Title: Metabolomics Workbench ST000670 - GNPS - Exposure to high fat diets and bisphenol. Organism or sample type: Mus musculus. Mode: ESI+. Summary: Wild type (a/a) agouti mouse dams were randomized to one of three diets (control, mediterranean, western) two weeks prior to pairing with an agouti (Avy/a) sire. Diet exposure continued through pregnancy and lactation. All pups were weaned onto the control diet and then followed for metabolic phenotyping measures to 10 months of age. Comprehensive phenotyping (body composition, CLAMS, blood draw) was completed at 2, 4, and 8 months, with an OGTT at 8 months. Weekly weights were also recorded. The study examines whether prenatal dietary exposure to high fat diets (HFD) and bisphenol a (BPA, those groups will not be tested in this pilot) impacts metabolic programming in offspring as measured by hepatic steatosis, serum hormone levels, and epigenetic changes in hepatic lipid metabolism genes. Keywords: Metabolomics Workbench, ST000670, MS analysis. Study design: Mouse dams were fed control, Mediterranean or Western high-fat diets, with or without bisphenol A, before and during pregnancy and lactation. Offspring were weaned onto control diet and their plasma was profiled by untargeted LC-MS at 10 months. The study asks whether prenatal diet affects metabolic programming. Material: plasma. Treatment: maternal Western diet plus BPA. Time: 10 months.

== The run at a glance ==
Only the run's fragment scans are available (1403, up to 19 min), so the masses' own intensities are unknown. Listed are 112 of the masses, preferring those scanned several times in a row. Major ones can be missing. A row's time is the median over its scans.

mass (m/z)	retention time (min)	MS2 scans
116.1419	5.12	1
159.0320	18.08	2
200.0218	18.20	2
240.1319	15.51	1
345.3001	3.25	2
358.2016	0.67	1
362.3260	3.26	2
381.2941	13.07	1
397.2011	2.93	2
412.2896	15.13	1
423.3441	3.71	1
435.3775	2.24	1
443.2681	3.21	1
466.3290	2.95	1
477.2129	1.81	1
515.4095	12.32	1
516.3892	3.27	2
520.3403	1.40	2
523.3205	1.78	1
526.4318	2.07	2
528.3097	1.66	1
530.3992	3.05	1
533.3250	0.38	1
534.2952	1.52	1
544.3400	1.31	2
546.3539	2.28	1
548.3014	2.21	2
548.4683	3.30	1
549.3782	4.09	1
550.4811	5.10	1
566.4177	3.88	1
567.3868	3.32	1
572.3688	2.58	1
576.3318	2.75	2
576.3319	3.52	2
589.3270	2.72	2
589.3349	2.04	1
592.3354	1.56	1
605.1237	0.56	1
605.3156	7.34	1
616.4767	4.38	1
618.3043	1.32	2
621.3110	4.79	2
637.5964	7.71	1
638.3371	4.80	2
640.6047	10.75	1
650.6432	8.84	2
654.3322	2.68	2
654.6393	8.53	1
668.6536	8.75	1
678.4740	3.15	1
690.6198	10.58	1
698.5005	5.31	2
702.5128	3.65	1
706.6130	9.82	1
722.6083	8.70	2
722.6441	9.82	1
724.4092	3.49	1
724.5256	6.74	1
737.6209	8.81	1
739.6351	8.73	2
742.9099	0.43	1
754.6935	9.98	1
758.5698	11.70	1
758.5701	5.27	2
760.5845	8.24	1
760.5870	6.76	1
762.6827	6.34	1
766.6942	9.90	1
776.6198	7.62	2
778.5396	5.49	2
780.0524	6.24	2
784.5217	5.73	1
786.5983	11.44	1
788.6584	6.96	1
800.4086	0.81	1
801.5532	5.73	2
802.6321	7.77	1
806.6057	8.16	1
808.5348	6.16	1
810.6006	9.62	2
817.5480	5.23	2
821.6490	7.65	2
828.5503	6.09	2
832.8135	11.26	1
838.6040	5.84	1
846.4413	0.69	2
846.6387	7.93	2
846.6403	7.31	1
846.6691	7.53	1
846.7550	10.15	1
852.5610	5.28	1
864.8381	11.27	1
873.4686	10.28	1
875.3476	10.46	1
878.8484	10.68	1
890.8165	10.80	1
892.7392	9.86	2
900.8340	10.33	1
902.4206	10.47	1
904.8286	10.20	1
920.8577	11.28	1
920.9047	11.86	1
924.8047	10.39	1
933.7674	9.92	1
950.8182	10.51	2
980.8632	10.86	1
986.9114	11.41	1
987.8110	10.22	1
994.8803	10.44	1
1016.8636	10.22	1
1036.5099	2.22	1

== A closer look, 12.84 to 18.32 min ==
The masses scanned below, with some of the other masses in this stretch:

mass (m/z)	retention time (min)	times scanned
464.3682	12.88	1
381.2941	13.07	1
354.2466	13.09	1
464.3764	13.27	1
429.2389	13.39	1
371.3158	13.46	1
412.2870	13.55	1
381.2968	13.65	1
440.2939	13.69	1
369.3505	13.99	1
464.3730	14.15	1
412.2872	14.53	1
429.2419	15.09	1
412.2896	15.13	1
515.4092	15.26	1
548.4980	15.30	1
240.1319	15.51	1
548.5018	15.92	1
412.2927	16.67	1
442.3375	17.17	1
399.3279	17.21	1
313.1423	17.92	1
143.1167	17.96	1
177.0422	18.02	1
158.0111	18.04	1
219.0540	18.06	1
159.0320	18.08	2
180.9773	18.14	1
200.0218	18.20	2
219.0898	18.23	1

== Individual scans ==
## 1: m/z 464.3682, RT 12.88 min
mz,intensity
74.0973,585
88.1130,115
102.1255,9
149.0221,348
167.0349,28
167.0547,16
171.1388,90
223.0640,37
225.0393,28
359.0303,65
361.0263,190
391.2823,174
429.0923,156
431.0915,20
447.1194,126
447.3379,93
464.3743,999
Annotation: Low-mass fragments fit 171.1388 C10H19O2+, 88.1130 C5H14N+, 74.0973 C4H12N+.

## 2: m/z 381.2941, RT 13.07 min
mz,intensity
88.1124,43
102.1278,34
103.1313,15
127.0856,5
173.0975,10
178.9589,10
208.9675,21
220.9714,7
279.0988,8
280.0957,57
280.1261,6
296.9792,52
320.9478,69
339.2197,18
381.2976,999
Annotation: Low-mass fragments fit 102.1278 C6H16N+, 88.1124 C5H14N+.

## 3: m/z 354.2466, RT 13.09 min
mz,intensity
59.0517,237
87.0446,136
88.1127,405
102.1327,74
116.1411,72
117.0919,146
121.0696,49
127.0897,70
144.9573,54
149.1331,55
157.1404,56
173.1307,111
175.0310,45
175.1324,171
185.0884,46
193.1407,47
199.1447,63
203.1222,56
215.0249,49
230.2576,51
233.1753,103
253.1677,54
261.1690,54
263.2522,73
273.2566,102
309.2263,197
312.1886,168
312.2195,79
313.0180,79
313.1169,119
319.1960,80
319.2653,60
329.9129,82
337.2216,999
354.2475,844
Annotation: Formula candidates: C20H36NO2S+, score 0.48; C16H36NO7+, score 0.32. Losses from the precursor: NH3 to 337.2216, CH3NO to 309.2263. Low-mass fragments fit 149.1331 C11H17+, 117.0919 C6H13O2+, 88.1127 C5H14N+, 87.0446 C4H7O2+.

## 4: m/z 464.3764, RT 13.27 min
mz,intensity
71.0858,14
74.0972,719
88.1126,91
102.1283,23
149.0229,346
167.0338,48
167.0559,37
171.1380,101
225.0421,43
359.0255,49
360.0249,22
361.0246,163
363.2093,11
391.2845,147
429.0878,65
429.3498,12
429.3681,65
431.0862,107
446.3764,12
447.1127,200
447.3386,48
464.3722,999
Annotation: Best ion formula, uncertain: C28H50NO4+. Estimated probability 0.87.
Annotated peaks:
74.0972 C4H12N+
88.1126 C5H14N+
149.0229 C8H5O3+
167.0338 C8H7O4+
171.1380 C10H19O2+
391.2845 C24H39O4+ loss of C4H11N
464.3722 precursor

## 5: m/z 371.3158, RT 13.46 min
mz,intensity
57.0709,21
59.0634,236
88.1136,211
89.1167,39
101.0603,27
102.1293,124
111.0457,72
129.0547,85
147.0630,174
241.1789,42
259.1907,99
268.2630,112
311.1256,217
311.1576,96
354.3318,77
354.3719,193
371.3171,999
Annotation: Best ion formula, uncertain: C22H43O4+. The call may need more than this one scan.

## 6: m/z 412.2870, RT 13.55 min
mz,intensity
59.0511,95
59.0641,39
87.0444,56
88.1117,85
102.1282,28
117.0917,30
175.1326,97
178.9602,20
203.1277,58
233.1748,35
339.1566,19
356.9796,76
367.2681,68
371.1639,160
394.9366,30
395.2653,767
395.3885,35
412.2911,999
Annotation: Low-mass fragments fit 88.1117 C5H14N+, 87.0444 C4H7O2+.

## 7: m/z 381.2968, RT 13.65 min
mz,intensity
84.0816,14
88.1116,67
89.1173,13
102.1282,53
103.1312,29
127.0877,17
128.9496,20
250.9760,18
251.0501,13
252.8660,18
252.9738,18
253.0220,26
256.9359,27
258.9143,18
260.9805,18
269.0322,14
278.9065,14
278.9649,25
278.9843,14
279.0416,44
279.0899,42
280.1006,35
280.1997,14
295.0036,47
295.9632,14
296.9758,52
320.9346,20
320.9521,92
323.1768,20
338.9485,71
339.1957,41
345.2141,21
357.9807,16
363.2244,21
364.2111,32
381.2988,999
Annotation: Low-mass fragments fit 127.0877 C6H11N2O+, 102.1282 C6H16N+, 88.1116 C5H14N+, 84.0816 C5H10N+.

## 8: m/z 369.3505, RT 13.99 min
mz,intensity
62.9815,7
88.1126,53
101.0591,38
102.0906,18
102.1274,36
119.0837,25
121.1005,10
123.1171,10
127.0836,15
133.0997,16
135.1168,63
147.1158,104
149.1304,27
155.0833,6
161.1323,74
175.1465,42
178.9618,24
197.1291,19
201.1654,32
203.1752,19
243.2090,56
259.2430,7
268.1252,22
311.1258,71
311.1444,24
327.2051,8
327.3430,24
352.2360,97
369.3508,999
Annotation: Best ion formula, uncertain: C27H45+. The call may need more than this one scan.

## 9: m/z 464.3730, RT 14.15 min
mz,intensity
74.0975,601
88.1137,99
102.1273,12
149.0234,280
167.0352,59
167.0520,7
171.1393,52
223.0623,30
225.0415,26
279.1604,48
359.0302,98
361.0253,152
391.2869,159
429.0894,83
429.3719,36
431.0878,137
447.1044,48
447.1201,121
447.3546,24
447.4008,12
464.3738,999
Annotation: Best ion formula, uncertain: C28H50NO4+. Estimated probability 0.87.
Annotated peaks:
74.0975 C4H12N+
149.0234 C8H5O3+
167.0352 C8H7O4+
171.1393 C10H19O2+
279.1604 C16H23O4+
391.2869 C24H39O4+ loss of C4H11N
464.3738 precursor

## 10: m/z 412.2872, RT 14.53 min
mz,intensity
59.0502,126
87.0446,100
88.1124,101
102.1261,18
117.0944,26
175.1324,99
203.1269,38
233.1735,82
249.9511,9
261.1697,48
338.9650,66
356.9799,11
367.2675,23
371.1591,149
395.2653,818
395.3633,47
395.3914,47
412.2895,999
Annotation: Low-mass fragments fit 88.1124 C5H14N+, 87.0446 C4H7O2+, 59.0502 C3H7O+.

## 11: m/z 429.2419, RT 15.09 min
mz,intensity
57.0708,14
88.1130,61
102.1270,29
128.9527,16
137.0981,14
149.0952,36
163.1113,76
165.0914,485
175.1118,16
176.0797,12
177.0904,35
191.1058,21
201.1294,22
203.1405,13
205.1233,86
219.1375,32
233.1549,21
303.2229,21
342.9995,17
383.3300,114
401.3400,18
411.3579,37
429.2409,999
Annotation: Formula candidates: C21H37N2O5S+, score 0.11. Low-mass fragments fit 102.1270 C6H16N+, 88.1130 C5H14N+.

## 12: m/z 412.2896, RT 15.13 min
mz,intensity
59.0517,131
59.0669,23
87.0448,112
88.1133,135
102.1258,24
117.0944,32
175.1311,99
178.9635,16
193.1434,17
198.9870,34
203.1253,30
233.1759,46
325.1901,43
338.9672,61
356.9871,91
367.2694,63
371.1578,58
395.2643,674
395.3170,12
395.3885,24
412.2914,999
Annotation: Formula candidates: C19H42NO8+, score 0.64. Under C19H42NO8+: assigned product ions: 395.2643 C19H39O8+, 367.2694 C18H39O7+, 233.1759 C12H25O4+, 87.0448 C4H7O2+. Losses from the precursor: NH3 to 395.2643.

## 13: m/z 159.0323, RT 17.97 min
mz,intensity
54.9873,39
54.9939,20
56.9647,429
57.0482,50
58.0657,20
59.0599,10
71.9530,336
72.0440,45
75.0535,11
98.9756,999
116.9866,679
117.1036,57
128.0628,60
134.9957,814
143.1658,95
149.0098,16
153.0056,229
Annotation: Likely inorganic or metal-containing ion. Estimated probability 0.80.

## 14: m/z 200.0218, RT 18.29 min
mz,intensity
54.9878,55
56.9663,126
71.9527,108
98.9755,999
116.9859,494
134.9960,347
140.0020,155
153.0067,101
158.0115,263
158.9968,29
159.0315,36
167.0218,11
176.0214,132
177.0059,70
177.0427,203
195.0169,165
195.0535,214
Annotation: Reads as calcium adduct ion (CaC6H10NO4+). Estimated probability 0.80.

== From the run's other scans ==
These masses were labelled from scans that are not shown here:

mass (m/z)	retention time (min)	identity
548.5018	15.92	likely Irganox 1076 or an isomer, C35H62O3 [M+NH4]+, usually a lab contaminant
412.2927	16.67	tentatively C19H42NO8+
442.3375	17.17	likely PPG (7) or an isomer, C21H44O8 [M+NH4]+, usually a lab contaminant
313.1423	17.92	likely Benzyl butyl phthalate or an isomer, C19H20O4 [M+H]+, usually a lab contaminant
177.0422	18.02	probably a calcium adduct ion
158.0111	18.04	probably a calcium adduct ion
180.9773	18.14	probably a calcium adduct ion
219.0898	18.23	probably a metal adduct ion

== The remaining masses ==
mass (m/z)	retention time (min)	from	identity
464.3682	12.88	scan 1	no label
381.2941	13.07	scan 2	no label
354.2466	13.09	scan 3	no label
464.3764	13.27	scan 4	tentatively C28H50NO4+
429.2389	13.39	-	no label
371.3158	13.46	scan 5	tentatively C22H43O4+
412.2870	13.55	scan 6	no label
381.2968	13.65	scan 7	no label
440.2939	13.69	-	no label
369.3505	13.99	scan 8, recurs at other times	tentatively C27H45+ (perhaps background, or a peak's tail)
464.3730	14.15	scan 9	tentatively C28H50NO4+
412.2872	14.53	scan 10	no label
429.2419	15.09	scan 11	no label
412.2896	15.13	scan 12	no label
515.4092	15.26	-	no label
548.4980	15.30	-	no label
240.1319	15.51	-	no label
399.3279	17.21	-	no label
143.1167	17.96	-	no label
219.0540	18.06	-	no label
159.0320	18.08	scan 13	probably an inorganic or metal-containing ion
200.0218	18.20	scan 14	probably a calcium adduct ion